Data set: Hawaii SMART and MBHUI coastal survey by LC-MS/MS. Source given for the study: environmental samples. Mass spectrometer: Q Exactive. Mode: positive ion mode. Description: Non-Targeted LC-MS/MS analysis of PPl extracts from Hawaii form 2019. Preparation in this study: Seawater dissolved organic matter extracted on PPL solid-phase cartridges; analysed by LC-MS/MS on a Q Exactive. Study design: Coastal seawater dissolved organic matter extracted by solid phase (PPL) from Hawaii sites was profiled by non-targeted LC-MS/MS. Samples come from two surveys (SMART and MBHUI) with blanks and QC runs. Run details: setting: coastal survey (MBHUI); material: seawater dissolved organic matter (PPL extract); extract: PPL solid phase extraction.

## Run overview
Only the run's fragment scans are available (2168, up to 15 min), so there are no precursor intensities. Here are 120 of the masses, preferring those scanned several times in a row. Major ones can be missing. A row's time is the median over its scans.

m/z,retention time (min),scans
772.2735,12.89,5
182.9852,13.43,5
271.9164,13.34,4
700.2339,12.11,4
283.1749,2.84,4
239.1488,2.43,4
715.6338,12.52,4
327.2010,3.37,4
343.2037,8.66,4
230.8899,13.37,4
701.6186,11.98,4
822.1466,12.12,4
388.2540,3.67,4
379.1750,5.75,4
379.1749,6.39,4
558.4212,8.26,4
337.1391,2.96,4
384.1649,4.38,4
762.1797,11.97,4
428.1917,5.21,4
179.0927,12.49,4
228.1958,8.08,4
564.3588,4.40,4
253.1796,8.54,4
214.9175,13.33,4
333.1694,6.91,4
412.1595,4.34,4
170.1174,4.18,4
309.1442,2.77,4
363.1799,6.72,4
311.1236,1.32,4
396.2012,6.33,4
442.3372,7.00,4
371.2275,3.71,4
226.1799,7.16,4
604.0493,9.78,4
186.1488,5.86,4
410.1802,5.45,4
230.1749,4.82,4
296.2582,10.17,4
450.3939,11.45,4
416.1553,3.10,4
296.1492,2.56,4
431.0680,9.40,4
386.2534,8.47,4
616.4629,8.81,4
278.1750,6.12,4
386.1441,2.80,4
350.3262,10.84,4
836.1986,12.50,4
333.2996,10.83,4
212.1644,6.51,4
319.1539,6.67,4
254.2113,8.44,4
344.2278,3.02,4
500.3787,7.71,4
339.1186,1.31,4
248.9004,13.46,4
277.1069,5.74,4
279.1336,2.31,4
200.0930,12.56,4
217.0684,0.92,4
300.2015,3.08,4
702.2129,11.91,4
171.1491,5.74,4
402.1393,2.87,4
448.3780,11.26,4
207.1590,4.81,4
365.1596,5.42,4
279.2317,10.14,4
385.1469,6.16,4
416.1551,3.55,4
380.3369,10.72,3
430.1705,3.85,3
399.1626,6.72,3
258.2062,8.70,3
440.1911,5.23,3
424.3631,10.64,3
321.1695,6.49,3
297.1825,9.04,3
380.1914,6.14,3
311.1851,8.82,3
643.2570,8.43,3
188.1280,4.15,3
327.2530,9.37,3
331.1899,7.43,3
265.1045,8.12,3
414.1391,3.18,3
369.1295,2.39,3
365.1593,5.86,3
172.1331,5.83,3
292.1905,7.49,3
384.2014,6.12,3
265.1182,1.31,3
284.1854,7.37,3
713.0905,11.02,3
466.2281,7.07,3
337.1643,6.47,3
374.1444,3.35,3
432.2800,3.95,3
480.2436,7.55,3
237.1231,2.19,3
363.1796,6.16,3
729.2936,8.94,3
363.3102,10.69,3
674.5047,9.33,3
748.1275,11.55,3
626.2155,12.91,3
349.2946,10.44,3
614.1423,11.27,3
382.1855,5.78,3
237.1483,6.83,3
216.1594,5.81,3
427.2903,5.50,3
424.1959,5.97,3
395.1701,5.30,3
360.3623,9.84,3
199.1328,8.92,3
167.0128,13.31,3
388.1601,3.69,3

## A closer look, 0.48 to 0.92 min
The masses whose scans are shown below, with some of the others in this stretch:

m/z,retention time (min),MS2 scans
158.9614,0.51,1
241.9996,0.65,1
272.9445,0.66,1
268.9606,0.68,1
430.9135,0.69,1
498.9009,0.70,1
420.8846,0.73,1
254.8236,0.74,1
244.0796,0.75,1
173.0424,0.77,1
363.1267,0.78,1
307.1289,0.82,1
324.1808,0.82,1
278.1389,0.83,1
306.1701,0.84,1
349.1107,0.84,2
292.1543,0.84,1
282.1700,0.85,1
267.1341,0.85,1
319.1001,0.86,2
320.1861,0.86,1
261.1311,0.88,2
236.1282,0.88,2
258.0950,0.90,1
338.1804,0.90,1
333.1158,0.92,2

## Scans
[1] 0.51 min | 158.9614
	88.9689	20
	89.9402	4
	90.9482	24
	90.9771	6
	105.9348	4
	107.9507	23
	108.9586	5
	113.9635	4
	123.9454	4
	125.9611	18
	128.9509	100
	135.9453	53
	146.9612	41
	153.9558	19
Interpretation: Reads as salt cluster ion.

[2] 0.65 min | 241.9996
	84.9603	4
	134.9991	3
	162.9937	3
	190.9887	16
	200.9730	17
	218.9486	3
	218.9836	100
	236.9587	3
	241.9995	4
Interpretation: Reads as inorganic or metal-containing ion.

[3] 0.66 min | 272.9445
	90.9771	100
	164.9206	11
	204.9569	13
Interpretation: Reads as inorganic or metal-containing ion.

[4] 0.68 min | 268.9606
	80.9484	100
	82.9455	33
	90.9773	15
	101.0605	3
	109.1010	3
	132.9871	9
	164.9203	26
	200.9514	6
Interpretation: Reads as inorganic or metal-containing ion.

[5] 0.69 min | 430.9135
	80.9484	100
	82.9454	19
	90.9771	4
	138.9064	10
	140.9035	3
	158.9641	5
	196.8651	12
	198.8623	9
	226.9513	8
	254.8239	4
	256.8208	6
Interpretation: Reads as salt cluster ion.

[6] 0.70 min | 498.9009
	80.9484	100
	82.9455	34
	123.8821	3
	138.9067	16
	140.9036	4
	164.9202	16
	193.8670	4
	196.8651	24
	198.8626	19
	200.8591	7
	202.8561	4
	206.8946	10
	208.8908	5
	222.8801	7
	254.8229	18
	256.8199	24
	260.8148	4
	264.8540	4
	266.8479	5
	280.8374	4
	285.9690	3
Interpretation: Reads as salt cluster ion.

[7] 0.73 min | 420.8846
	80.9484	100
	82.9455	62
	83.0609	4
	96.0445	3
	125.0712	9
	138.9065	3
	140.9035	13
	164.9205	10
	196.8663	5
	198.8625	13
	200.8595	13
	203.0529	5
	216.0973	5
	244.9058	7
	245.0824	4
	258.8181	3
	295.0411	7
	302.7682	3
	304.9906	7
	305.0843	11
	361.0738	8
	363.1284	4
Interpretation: Reads as inorganic or metal-containing ion.

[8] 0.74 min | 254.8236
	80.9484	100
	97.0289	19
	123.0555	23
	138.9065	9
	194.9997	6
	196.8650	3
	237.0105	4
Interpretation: Likely salt cluster ion: Cl4Na5+.

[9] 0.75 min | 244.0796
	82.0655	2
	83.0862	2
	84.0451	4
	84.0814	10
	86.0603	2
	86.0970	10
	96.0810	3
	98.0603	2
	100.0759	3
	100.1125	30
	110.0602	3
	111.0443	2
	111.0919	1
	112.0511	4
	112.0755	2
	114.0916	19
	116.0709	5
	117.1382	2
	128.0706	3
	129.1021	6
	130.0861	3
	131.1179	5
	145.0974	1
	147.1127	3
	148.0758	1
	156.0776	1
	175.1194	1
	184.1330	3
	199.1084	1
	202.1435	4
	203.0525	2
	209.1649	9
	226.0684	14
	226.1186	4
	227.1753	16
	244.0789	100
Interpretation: Best ion formula, uncertain: C8H15NNaO6+. This scan alone may not settle the call.
Annotated peaks:
82.0655: C5H8N+
83.0862: C6H11+
84.0451: C4H6NO+
84.0814: C5H10N+
86.0603: C4H8NO+
86.0970: C5H12N+
96.0810: C6H10N+
98.0603: C5H8NO+
100.0759: C5H10NO+
110.0602: C6H8NO+
111.0443: C6H7O2+
112.0755: C6H10NO+
114.0916: C6H12NO+
116.0709: C5H10NO2+
128.0706: C6H10NO2+
130.0861: C6H12NO2+
203.0525: C6H12NaO6+
226.0684: C8H13NNaO5+
244.0789: C8H15NNaO6+ (precursor)

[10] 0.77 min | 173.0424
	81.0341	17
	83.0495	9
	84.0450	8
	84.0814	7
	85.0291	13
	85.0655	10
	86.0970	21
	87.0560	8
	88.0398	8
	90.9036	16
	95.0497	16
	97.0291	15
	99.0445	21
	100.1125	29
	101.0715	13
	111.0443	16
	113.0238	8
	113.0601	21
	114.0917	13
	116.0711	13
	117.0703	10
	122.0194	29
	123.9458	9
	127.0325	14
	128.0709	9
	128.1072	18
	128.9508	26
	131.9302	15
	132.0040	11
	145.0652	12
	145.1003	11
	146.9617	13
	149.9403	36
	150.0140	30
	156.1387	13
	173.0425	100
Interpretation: Formula: undetermined. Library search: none.

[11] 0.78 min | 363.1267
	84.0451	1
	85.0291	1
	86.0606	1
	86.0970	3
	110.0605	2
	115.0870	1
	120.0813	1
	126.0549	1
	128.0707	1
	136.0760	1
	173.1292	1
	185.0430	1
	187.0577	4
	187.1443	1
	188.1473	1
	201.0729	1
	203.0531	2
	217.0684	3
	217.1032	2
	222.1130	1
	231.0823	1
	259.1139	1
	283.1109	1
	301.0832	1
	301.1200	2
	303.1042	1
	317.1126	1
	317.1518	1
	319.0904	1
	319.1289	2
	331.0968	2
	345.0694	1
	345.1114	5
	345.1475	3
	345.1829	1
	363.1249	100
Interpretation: Likely calcium adduct ion: CaC13H27N2O5S+.

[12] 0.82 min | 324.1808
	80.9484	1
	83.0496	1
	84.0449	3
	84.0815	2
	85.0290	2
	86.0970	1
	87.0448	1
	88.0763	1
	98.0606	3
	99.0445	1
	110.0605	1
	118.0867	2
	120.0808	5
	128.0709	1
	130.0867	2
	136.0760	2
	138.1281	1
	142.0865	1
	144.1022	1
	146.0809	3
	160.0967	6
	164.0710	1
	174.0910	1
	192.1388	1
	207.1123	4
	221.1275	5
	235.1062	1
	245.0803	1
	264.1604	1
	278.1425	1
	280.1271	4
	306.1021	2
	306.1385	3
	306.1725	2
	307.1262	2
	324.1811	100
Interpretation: Best ion formula, uncertain: C17H26NO5+. This scan alone may not settle the call.
Annotated peaks:
83.0496: C5H7O+
84.0449: C4H6NO+
84.0815: C5H10N+
85.0290: C4H5O2+
86.0970: C5H12N+
87.0448: C4H7O2+
88.0763: C4H10NO+
98.0606: C5H8NO+
99.0445: C5H7O2+
110.0605: C6H8NO+
118.0867: C5H12NO2+
120.0808: C8H10N+
128.0709: C6H10NO2+
130.0867: C6H12NO2+
136.0760: C8H10NO+
138.1281: C9H16N+
142.0865: C7H12NO2+
144.1022: C7H14NO2+
146.0809: C6H12NO3+
160.0967: C7H14NO3+
164.0710: C9H10NO2+
174.0910: C11H12NO+
192.1388: C12H18NO+
264.1604: C15H22NO3+
324.1811: C17H26NO5+ (precursor)

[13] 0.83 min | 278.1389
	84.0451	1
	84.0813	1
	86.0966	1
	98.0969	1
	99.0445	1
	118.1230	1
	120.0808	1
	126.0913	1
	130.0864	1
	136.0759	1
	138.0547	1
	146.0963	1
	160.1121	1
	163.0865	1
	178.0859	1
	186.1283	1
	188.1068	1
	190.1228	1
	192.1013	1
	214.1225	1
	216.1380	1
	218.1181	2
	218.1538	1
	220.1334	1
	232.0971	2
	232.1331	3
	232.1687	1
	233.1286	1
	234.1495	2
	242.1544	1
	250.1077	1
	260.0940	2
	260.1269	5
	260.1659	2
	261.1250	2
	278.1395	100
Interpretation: Likely formula C15H19NO4 ([M+H]+, ion C15H20NO4+).
Annotated peaks:
84.0451: C4H6NO+
84.0813: C5H10N+
86.0966: C5H12N+
98.0969: C6H12N+
99.0445: C5H7O2+
120.0808: C8H10N+
126.0913: C7H12NO+
130.0864: C6H12NO2+
136.0759: C8H10NO+
138.0547: C7H8NO2+
146.0963: C10H12N+
160.1121: C11H14N+
178.0859: C10H12NO2+
186.1283: C13H16N+
188.1068: C12H14NO+
190.1228: C12H16NO+
214.1225: C14H16NO+
216.1380: C14H18NO+
218.1181: C13H16NO2+
220.1334: C13H18NO2+
232.0971: C13H14NO3+
232.1331: C14H18NO2+
234.1495: C14H20NO2+
250.1077: C13H16NO4+
278.1395: C15H20NO4+ (precursor)

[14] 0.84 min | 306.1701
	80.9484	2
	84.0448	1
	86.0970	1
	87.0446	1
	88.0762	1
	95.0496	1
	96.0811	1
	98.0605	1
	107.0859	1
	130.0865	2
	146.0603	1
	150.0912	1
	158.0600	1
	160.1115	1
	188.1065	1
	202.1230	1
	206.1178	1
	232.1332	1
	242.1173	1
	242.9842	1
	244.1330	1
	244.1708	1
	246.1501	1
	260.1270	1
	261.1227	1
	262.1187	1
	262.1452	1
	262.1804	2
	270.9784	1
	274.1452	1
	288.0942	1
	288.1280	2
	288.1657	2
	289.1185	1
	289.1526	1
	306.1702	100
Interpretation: Best ion formula, uncertain: C17H24NO4+.
Annotated peaks:
84.0448: C4H6NO+
86.0970: C5H12N+
87.0446: C4H7O2+
88.0762: C4H10NO+
95.0496: C6H7O+
96.0811: C6H10N+
98.0605: C5H8NO+
107.0859: C8H11+
130.0865: C6H12NO2+
146.0603: C9H8NO+
150.0912: C9H12NO+
158.0600: C10H8NO+
202.1230: C13H16NO+
206.1178: C12H16NO2+
232.1332: C14H18NO2+
242.1173: C15H16NO2+
244.1330: C15H18NO2+
244.1708: C16H22NO+
246.1501: C15H20NO2+
262.1452: C15H20NO3+
262.1804: C16H24NO2+
274.1452: C16H20NO3+
306.1702: C17H24NO4+ (precursor)

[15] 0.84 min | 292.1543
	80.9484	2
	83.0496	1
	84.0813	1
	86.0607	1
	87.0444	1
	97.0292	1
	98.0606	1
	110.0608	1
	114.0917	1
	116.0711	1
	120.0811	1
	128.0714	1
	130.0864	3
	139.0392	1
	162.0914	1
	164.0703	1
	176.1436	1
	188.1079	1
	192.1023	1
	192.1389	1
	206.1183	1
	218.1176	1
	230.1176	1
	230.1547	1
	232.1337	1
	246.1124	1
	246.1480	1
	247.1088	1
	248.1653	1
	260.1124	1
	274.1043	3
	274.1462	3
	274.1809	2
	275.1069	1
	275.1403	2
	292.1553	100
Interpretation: Likely formula C16H21NO4 ([M+H]+, ion C16H22NO4+).
Annotated peaks:
83.0496: C5H7O+
84.0813: C5H10N+
86.0607: C4H8NO+
87.0444: C4H7O2+
97.0292: C5H5O2+
98.0606: C5H8NO+
110.0608: C6H8NO+
114.0917: C6H12NO+
116.0711: C5H10NO2+
120.0811: C8H10N+
128.0714: C6H10NO2+
130.0864: C6H12NO2+
139.0392: C7H7O3+
162.0914: C10H12NO+
164.0703: C9H10NO2+
176.1436: C12H18N+
188.1079: C12H14NO+
192.1023: C11H14NO2+
192.1389: C12H18NO+
206.1183: C12H16NO2+
218.1176: C13H16NO2+
230.1176: C14H16NO2+
230.1547: C15H20NO+
232.1337: C14H18NO2+
246.1124: C14H16NO3+
248.1653: C15H22NO2+
292.1553: C16H22NO4+ (precursor)

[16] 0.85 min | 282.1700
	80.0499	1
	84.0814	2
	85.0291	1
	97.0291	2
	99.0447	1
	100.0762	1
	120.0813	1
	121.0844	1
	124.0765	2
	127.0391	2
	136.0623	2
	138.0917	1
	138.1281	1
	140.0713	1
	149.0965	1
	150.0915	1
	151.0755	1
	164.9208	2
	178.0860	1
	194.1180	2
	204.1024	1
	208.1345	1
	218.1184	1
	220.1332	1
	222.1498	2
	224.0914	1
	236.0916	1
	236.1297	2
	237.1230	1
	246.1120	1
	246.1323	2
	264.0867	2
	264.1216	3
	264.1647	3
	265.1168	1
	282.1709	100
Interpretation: Likely formula C15H23NO4 ([M+H]+, ion C15H24NO4+).
Annotated peaks:
80.0499: C5H6N+
84.0814: C5H10N+
85.0291: C4H5O2+
97.0291: C5H5O2+
99.0447: C5H7O2+
100.0762: C5H10NO+
120.0813: C8H10N+
124.0765: C7H10NO+
127.0391: C6H7O3+
138.0917: C8H12NO+
138.1281: C9H16N+
140.0713: C7H10NO2+
149.0965: C10H13O+
150.0915: C9H12NO+
151.0755: C9H11O2+
178.0860: C10H12NO2+
194.1180: C11H16NO2+
204.1024: C12H14NO2+
208.1345: C12H18NO2+
218.1184: C13H16NO2+
220.1332: C13H18NO2+
222.1498: C13H20NO2+
224.0914: C11H14NO4+
236.1297: C13H18NO3+
282.1709: C15H24NO4+ (precursor)
Possible structures for C15H23NO4 [M+H]+ (probability):
CC1CCC2CC(=O)N(C)C3OC4(C)CCC1C23OO4, p=0.04
CCCC(=NOCC)C1=C(C(=O)OC)C(C)(C)CC1=O, p=0.04
11-azaartemisinin, CC1CCC2C(C)C(O)=NC3OC4(C)CCC1C32OO4, p=0.03
not listed, p=0.89

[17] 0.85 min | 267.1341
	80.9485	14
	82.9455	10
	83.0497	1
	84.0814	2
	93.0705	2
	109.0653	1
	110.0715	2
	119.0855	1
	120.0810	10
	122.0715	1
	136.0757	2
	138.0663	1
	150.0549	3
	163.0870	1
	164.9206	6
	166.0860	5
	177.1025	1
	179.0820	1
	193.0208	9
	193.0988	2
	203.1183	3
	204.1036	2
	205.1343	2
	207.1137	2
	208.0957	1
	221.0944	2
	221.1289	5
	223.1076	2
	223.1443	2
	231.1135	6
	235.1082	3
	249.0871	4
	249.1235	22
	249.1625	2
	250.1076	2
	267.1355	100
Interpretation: Likely formula C13H18N2O4 ([M+H]+, ion C13H19N2O4+).
Annotated peaks:
83.0497: C5H7O+
84.0814: C5H10N+
93.0705: C7H9+
109.0653: C7H9O+
119.0855: C9H11+
120.0810: C8H10N+
136.0757: C8H10NO+
150.0549: C8H8NO2+
163.0870: C9H11N2O+
166.0860: C9H12NO2+
177.1025: C10H13N2O+
179.0820: C9H11N2O2+
203.1183: C12H15N2O+
205.1343: C12H17N2O+
207.1137: C11H15N2O2+
221.1289: C12H17N2O2+
223.1076: C11H15N2O3+
223.1443: C12H19N2O2+
231.1135: C13H15N2O2+
235.1082: C12H15N2O3+
249.1235: C13H17N2O3+
250.1076: C13H16NO4+
267.1355: C13H19N2O4+ (precursor)

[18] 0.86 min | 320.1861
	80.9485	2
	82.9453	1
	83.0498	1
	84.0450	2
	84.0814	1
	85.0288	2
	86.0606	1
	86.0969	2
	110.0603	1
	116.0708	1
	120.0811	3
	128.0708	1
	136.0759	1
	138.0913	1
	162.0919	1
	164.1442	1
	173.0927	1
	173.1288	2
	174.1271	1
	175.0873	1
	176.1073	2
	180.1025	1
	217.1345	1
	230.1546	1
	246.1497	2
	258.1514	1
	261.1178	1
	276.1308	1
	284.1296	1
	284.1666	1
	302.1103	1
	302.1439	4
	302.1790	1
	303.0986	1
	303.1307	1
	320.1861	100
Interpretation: Mass differences fit 2 H2O to 284.1666. By mass alone: 173.1288 C8H17N2O2+, 164.1442 C11H18N+, 138.0913 C8H12NO+, 136.0759 C8H10NO+, 128.0708 C6H10NO2+, 120.0811 C8H10N+, 116.0708 C5H10NO2+, 110.0603 C6H8NO+, 86.0969 C5H12N+, 86.0606 C4H8NO+, 85.0288 C4H5O2+, 84.0814 C5H10N+, 84.0450 C4H6NO+, 83.0498 C5H7O+. Possible markers: 136.0759 (tyrosine immonium), 120.0811 (phenylalanine immonium), 86.0969 (leucine or isoleucine immonium). Formula: undetermined. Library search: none.

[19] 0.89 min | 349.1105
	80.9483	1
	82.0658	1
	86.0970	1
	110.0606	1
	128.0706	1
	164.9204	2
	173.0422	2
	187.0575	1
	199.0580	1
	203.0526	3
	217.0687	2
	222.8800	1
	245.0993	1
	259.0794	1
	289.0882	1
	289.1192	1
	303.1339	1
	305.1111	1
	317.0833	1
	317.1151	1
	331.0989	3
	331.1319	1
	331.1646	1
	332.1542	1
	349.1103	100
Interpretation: Mass differences fit C5H8O4 to 217.0687, C6H10O4 to 203.0526, C6H10O5 to 187.0575. By mass alone: 128.0706 C6H10NO2+, 110.0606 C6H8NO+, 86.0970 C5H12N+, 82.0658 C5H8N+. Possible markers: 86.0970 (leucine or isoleucine immonium). Formula: undetermined. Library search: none.

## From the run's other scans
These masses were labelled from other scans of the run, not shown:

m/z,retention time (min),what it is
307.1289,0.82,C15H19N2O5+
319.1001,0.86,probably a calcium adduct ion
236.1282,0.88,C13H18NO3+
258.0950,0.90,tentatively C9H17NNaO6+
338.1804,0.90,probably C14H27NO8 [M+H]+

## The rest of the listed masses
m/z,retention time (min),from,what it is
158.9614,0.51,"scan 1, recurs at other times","probably a salt cluster ion (perhaps background, or a peak's tail)"
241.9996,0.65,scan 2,probably an inorganic or metal-containing ion
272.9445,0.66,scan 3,probably an inorganic or metal-containing ion
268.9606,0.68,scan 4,probably an inorganic or metal-containing ion
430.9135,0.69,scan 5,probably a salt cluster ion
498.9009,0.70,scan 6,probably a salt cluster ion
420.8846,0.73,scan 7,probably an inorganic or metal-containing ion
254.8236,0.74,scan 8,probably a salt cluster ion
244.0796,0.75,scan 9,tentatively C8H15NNaO6+
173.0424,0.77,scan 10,no label
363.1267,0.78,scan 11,probably a calcium adduct ion
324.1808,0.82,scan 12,tentatively C17H26NO5+
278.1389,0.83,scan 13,probably C15H19NO4 [M+H]+
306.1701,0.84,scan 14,tentatively C17H24NO4+
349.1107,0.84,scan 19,no label
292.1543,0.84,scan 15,probably C16H21NO4 [M+H]+
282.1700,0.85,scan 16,probably C15H23NO4 [M+H]+
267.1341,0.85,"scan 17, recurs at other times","probably C13H18N2O4 [M+H]+ (perhaps background, or a peak's tail)"
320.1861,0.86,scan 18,no label
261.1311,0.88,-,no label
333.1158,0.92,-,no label